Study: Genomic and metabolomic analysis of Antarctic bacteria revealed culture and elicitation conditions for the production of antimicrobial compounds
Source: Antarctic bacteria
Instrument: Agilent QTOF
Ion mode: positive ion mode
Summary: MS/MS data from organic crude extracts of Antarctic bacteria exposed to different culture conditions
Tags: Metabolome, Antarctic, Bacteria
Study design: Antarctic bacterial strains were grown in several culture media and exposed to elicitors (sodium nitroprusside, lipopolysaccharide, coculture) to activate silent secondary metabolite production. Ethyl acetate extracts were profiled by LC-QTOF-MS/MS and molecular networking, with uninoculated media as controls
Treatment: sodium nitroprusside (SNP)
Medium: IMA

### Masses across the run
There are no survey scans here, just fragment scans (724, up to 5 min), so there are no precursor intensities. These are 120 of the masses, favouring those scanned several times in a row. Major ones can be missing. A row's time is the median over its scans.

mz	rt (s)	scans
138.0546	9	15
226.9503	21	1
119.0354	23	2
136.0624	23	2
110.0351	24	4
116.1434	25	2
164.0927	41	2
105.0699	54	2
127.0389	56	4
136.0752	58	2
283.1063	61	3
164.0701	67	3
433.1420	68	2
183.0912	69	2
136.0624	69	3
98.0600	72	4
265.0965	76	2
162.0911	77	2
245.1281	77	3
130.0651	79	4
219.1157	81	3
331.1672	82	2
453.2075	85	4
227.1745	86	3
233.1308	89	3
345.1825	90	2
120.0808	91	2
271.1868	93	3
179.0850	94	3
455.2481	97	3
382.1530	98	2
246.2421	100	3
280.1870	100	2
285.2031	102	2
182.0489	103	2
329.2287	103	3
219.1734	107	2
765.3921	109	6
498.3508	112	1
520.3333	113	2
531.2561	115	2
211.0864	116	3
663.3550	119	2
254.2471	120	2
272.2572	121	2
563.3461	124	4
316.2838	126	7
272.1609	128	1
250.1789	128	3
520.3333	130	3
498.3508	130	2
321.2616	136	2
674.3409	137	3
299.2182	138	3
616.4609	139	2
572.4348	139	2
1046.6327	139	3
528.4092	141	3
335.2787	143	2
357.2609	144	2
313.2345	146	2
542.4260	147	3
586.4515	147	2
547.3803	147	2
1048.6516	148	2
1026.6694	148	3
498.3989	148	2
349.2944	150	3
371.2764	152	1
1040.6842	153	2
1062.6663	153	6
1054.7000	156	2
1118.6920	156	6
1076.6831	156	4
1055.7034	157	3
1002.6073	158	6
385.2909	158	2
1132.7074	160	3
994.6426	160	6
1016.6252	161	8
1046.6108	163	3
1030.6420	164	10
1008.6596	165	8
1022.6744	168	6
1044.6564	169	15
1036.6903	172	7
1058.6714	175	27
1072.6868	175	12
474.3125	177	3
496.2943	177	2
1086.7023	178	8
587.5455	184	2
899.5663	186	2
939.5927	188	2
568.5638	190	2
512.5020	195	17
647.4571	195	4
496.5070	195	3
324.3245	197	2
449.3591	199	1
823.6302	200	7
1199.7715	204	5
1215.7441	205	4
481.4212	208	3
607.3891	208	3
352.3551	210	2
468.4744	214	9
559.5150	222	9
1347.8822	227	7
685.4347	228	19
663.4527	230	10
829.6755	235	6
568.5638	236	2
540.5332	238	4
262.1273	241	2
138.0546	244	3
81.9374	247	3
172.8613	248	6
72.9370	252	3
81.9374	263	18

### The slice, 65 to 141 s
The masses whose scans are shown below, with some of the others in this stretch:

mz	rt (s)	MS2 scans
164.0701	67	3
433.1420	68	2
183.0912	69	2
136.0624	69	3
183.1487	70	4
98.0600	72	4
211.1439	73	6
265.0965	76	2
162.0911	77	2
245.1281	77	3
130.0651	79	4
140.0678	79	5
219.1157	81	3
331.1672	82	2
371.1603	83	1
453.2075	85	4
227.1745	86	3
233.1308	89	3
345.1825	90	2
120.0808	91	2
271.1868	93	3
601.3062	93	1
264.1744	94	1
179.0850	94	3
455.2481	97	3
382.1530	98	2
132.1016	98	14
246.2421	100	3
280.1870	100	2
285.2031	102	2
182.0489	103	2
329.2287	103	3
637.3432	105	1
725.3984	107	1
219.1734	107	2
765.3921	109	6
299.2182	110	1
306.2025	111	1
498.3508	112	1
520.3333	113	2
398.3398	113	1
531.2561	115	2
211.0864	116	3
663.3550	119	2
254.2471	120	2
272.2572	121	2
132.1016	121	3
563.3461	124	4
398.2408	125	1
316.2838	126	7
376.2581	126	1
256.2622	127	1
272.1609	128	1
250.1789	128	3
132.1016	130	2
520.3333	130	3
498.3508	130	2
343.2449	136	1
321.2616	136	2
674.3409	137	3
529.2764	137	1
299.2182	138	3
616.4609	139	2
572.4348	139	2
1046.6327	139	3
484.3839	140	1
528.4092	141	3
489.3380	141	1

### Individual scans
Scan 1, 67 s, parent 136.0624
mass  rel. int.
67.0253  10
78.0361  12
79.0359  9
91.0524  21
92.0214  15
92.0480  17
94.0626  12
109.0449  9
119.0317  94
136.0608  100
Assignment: Tentative composition C5H6N5+. Some main peaks are unassigned, so the spectrum may be mixed.

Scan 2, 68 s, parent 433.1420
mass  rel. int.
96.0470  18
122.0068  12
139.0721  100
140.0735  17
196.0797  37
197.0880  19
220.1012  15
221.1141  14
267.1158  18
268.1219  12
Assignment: Ranked ion formulas (unconfirmed): C21H25N2O6S+ 0.11.

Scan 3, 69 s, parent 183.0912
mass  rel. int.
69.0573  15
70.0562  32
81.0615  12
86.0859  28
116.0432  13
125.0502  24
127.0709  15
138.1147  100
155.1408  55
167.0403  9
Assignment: Ion formula C12H11N2+; adduct and structure open. A better scan would help confirm this.

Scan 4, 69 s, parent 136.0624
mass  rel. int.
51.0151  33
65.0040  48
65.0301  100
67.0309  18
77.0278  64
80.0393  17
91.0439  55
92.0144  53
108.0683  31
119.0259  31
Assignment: Tentative composition C5H6N5+. A better scan would help confirm this. Some main peaks are unassigned, so the spectrum may be mixed.

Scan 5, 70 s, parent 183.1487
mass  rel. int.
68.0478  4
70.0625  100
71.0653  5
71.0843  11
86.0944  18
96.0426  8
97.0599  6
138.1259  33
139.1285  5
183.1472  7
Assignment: Ion formula C10H19N2O+; adduct and structure open. A better scan would help confirm this. Some main peaks are unassigned, so the spectrum may be mixed.

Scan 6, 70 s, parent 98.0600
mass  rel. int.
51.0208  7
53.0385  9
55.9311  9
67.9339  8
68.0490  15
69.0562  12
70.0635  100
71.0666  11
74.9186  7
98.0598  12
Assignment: Likely formula C5H7NO ([M+H]+, ion C5H8NO+). A better scan would help confirm this. (p = 0.73).
Peaks:
98.0598 C5H8NO+ (precursor)
70.0635 C4H8N+ loss of CO
68.0490 C4H6N+ loss of CH2O
53.0385 C4H5+ loss of CH3NO
Ranked candidates:
Proline, O=C(O)C1CCCN1 as [M+H-H2O]+: 0.05
1-azabicyclo[3.1.0]hexan-6-one, O=C1C2CCCN12 as [M+H]+: 0.04
3,4-dihydro-2H-pyrrole-5-carbaldehyde, O=CC1=NCCC1 as [M+H]+: 0.04
something else: 0.87

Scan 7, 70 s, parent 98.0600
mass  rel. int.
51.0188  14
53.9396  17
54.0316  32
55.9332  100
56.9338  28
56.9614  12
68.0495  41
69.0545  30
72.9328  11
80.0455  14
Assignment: Ion formula C5H8NO+; adduct and structure open. A better scan would help confirm this. Some main peaks are unassigned, so the spectrum may be mixed.

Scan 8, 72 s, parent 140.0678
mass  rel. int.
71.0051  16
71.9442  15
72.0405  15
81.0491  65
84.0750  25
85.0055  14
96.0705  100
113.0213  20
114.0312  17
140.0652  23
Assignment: Tentative composition C5H11NNaO2+. A better scan would help confirm this. Some main peaks are unassigned, so the spectrum may be mixed.

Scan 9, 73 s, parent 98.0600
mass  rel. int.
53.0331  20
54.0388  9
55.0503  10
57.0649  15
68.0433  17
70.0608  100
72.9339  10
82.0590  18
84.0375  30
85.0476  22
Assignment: Ion formula C5H8NO+; adduct and structure open. A better scan would help confirm this. Some main peaks are unassigned, so the spectrum may be mixed.

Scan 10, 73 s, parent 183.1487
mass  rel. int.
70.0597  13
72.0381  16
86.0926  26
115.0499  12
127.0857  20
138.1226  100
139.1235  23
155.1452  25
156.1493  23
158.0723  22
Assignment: Mass differences fit C4H8 to 127.0857.

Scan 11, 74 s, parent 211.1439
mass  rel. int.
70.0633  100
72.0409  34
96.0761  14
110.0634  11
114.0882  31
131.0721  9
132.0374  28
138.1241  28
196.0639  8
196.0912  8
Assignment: Tentatively Cyclo(proline-leucine), CC(C)CC1NC(=O)C2CCCN2C1=O or a related isomer (C11H18N2O2, [M+H]+).

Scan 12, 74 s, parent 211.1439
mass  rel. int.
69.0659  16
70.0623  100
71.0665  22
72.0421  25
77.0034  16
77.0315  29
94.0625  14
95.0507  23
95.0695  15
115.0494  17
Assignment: Likely formula C11H18N2O2 ([M+H]+, ion C11H19N2O2+). Some main peaks are unassigned, so the spectrum may be mixed.

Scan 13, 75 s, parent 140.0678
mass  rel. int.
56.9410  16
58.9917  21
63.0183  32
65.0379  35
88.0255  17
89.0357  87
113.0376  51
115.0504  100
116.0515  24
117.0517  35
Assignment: Tentative composition C5H11NNaO2+. A better scan would help confirm this. Some main peaks are unassigned, so the spectrum may be mixed.

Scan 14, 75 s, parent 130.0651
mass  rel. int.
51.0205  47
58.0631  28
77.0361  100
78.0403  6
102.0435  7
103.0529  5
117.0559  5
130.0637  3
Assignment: Ion formula C9H8N+; adduct and structure open. A better scan would help confirm this. Some main peaks are unassigned, so the spectrum may be mixed.

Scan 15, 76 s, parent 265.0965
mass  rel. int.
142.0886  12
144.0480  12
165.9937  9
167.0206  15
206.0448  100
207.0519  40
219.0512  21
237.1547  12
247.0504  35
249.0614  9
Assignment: Ion formula C16H13N2O2+; adduct and structure open. A better scan would help confirm this.

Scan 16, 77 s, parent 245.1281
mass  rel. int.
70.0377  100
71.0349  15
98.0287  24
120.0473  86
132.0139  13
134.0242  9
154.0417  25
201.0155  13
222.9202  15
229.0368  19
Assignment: Tentative composition C14H17N2O2+. A better scan would help confirm this.

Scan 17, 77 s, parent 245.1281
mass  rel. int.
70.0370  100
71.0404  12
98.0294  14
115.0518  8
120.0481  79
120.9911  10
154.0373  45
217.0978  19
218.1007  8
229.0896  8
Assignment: Tentative composition C14H17N2O2+. A better scan would help confirm this. Some main peaks are unassigned, so the spectrum may be mixed.

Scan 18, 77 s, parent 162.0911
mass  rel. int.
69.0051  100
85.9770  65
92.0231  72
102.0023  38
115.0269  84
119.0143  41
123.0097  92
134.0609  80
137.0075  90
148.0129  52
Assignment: Tentative composition C10H12NO+. A better scan would help confirm this.

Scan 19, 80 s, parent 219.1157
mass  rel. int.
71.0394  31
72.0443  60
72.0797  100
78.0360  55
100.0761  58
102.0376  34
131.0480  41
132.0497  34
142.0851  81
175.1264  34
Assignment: Tentative composition C9H19N2O2S+. This spectrum alone may not be enough to confirm it. (p = 0.73).
Peaks:
175.1264 C8H19N2S+ loss of CO2
142.0851 C7H12NO2+ loss of C2H7NS
102.0376 C4H8NS+
100.0761 C5H10NO+
78.0360 C2H8NS+
72.0797 C4H10N+
72.0443 C3H6NO+
Ranked candidates for C9H18N2O2S [M+H]+:
CC(C)C(=O)NCCC(=O)NCCS (in silico): 0.10
N-[3-oxo-3-(2-sulfanylethylamino)propyl]butanamide, CCCC(=O)NCCC(=O)NCCS: 0.05
something else: 0.85

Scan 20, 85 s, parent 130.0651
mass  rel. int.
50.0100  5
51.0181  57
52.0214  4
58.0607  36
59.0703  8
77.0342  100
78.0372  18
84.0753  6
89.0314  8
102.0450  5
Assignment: Ion formula C9H8N+; adduct and structure open. A better scan would help confirm this. Some main peaks are unassigned, so the spectrum may be mixed.

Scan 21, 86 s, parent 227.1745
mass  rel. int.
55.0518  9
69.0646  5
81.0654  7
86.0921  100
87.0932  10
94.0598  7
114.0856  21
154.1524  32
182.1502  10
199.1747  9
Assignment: Ion formula C12H23N2O2+; adduct and structure open. A better scan would help confirm this. Some main peaks are unassigned, so the spectrum may be mixed.

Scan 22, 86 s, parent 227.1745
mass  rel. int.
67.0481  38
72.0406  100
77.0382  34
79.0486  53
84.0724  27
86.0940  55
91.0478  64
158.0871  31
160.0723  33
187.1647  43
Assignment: Tentative composition C12H23N2O2+. Some main peaks are unassigned, so the spectrum may be mixed.

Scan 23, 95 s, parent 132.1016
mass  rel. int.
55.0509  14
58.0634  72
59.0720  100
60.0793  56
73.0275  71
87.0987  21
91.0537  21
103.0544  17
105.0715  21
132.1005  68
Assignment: Ion formula C6H14NO2+; adduct and structure open. (p = 1.00).
Peaks:
132.1005 C6H14NO2+ (precursor)
73.0275 C3H5O2+ loss of C3H9N
60.0793 C3H10N+ loss of C3H4O2
58.0634 C3H8N+ loss of C3H6O2
Ranked candidates:
(2-hydroxy-3-oxopropyl)-trimethylazanium, C[N+](C)(C)CC(O)C=O as [M]+: 0.18
Beta-alanine betaine, C[N+](C)(C)CCC(=O)[O-] as [M+H]+: 0.14
something else: 0.68

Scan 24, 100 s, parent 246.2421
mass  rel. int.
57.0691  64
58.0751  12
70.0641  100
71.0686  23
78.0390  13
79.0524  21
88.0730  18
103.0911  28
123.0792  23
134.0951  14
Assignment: Likely formula C14H31NO2 ([M+H]+, ion C14H32NO2+). (p = 0.92).
Peaks:
79.0524 C6H7+
70.0641 C4H8N+
57.0691 C4H9+
Ranked candidates:
2-[decyl(2-hydroxyethyl)amino]ethanol, CCCCCCCCCCN(CCO)CCO as [M+H]+: 0.26
Myristic acid, CCCCCCCCCCCCCC(=O)O as [M+NH4]+: 0.07
something else: 0.67

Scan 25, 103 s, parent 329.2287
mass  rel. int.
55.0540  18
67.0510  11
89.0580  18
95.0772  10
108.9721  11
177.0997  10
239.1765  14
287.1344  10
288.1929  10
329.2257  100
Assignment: Small ions: 89.0580 C4H9O2+, 55.0540 C4H7+. Often a marker: 89.0580 (polyethylene glycol unit); isomers are possible.

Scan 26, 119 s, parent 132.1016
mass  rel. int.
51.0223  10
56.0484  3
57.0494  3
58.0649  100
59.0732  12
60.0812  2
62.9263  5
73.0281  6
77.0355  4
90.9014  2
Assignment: Ion formula C6H14NO2+; adduct and structure open. (p = 1.00). Class: Organonitrogen compounds.
Peaks:
73.0281 C3H5O2+ loss of C3H9N
58.0649 C3H8N+ loss of C3H6O2
51.0223 C4H3+
Ranked candidates for C6H13NO2 [M+H]+:
Beta-alanine betaine, C[N+](C)(C)CCC(=O)[O-]: 0.42
something else: 0.58

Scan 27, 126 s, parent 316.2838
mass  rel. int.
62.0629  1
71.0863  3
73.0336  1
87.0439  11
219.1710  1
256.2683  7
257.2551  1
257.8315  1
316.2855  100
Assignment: Ion formula C18H38NO3+; adduct and structure open. (p = 0.93).
Peaks:
316.2855 C18H38NO3+ (precursor)
87.0439 C4H7O2+
71.0863 C5H11+

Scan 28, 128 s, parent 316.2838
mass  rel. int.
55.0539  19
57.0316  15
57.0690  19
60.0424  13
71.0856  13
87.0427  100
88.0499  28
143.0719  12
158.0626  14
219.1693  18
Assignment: Ion formula C18H38NO3+; adduct and structure open. (p = 0.94).
Peaks:
87.0427 C4H7O2+
71.0856 C5H11+
57.0690 C4H9+
55.0539 C4H7+

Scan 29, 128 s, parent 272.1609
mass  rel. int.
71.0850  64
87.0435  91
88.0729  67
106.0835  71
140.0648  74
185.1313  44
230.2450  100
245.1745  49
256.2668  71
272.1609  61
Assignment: Ion formula C15H23NNaO2+; adduct and structure open. Another ion of the same compound would help confirm this. Some main peaks are unassigned, so the spectrum may be mixed.

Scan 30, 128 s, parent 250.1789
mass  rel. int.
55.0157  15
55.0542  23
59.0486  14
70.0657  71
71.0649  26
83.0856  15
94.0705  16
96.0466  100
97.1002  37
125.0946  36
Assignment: Likely formula C15H23NO2 ([M+H]+, ion C15H24NO2+). (p = 0.71). Class: Organooxygen compounds.
Peaks:
125.0946 C8H13O+
97.1002 C7H13+
83.0856 C6H11+
70.0657 C4H8N+
59.0486 C3H7O+
55.0542 C4H7+
Ranked candidates for C15H23NO2 [M+H]+:
1-(2,3-dihydro-1H-pyrrol-1-yl)-2-methyldec-8-ene-1,3-dione, CC=CCCCCC(=O)C(C)C(=O)N1C=CCC1: 0.51
something else: 0.49

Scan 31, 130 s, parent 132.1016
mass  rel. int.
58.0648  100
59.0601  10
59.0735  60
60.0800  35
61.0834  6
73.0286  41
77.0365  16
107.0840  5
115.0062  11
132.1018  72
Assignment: Ion formula C6H14NO2+; adduct and structure open. (p = 1.00). Class: Organonitrogen compounds.
Peaks:
132.1018 C6H14NO2+ (precursor)
73.0286 C3H5O2+ loss of C3H9N
60.0800 C3H10N+ loss of C3H4O2
58.0648 C3H8N+ loss of C3H6O2
Ranked candidates for C6H13NO2 [M+H]+:
Beta-alanine betaine, C[N+](C)(C)CCC(=O)[O-]: 0.44
something else: 0.56

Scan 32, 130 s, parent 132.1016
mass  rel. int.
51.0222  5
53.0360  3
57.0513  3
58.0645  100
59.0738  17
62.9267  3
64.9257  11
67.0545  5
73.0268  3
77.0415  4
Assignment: Ion formula C6H14NO2+; adduct and structure open. (p = 1.00).
Peaks:
67.0545 C5H7+
58.0645 C3H8N+ loss of C3H6O2
51.0222 C4H3+
Ranked candidates:
Beta-alanine betaine, C[N+](C)(C)CCC(=O)[O-] as [M]+: 0.26
Alanine betaine, CC(C(=O)[O-])[N+](C)(C)C as [M+H]+: 0.06
(3-hydroxy-2-oxopropyl)-trimethylazanium, C[N+](C)(C)CC(=O)CO as [M]+: 0.06
(2-methoxy-2-oxoethyl)-trimethylazanium, COC(=O)C[N+](C)(C)C as [M]+: 0.04
something else: 0.58

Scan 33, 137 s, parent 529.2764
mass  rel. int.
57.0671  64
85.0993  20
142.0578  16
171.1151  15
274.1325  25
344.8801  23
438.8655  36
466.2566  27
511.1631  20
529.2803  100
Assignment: Small ions: 85.0993 C6H13+.

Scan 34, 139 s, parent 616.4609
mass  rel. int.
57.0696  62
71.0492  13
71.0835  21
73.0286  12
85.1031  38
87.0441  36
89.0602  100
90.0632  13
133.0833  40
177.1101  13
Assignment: Likely formula C30H62O11 ([M+NH4]+, ion C30H66NO11+). (p = 0.95). Class: Organooxygen compounds.
Peaks:
177.1101 C8H17O4+
89.0602 C4H9O2+
87.0441 C4H7O2+
73.0286 C3H5O2+
71.0492 C4H7O+
57.0696 C4H9+
Ranked candidates for C30H62O11 [M+NH4]+:
CCCCCCCCCCOCCOCCOCCOCCOCCOCCOCCOCCOCCOCCO: 0.46
something else: 0.54

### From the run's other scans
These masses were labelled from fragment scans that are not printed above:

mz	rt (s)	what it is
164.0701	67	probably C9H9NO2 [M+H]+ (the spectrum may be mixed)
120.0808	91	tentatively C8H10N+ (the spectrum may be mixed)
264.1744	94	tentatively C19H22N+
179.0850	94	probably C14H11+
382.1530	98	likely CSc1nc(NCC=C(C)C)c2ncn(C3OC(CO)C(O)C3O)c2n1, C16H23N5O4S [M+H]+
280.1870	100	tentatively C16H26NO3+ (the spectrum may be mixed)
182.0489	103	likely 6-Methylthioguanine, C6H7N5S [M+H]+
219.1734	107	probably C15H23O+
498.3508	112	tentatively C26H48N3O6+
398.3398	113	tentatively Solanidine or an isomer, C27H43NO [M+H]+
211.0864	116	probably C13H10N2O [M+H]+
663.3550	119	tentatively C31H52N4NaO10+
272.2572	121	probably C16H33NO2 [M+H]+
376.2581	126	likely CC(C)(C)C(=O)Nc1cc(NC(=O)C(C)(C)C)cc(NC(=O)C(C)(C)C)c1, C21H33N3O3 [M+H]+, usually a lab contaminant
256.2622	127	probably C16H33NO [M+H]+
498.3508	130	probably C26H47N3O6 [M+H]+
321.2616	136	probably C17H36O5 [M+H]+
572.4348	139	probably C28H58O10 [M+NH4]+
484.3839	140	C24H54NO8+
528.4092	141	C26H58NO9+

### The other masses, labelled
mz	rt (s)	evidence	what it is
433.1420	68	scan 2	unassigned
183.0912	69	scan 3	probably C12H11N2+
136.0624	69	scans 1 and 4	tentatively C5H6N5+ (the spectrum may be mixed)
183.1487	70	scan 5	probably C10H19N2O+ (the spectrum may be mixed)
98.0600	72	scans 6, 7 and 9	probably C5H7NO [M+H]+
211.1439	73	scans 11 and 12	tentatively Cyclo(proline-leucine) or an isomer, C11H18N2O2 [M+H]+
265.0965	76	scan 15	probably C16H13N2O2+
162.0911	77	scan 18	tentatively C10H12NO+
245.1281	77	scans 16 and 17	tentatively C14H17N2O2+
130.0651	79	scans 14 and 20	probably C9H8N+ (the spectrum may be mixed)
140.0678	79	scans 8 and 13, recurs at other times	tentatively C5H11NNaO2+ (the spectrum may be mixed) (perhaps background, or a peak's tail)
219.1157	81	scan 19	tentatively C9H19N2O2S+
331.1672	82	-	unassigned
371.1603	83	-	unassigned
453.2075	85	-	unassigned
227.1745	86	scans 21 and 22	probably C12H23N2O2+ (the spectrum may be mixed)
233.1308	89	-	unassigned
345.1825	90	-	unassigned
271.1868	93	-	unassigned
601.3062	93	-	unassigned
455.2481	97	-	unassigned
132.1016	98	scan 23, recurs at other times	C6H14NO2+ (perhaps background, or a peak's tail)
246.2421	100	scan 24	probably C14H31NO2 [M+H]+
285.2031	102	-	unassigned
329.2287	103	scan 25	unassigned
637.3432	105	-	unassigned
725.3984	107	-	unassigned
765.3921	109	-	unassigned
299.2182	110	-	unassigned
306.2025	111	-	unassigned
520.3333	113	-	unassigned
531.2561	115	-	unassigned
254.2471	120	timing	probably [M+H-H2O]+ of the molecule that gives 272.2572 (C16H33NO2)
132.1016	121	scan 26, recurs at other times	C6H14NO2+ (perhaps background, or a peak's tail)
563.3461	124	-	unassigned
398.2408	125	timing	probably [M+Na]+ of the molecule that gives 376.2581 (C21H33N3O3), usually a lab contaminant
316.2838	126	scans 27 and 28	C18H38NO3+
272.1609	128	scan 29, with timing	probably [M+Na]+ of the molecule that gives 250.1789 (C15H23NO2)
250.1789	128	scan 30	probably C15H23NO2 [M+H]+
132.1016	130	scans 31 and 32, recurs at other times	C6H14NO2+ (perhaps background, or a peak's tail)
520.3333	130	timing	probably [M+Na]+ of the molecule that gives 498.3508 (C26H47N3O6)
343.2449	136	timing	probably [M+Na]+ of the molecule that gives 321.2616 (C17H36O5)
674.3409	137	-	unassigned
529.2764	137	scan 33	unassigned
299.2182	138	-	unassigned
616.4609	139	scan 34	probably C30H62O11 [M+NH4]+
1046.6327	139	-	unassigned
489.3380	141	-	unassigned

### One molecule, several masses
- At 121 s, 2 masses probably come from one molecule, C16H33NO2: 272.2572 [M+H]+ and 254.2471 [M+H-H2O]+.
- At 126 s, 2 masses probably come from one molecule, likely CC(C)(C)C(=O)Nc1cc(NC(=O)C(C)(C)C)cc(NC(=O)C(C)(C)C)c1 (C21H33N3O3), usually a lab contaminant: 376.2581 [M+H]+ and 398.2408 [M+Na]+.
- At 128 s, 2 masses probably come from one molecule, C15H23NO2: 250.1789 [M+H]+ and 272.1609 [M+Na]+.
- At 130 s, 2 masses probably come from one molecule, C26H47N3O6: 498.3508 [M+H]+ and 520.3333 [M+Na]+.
- At 136 s, 2 masses probably come from one molecule, C17H36O5: 321.2616 [M+H]+ and 343.2449 [M+Na]+.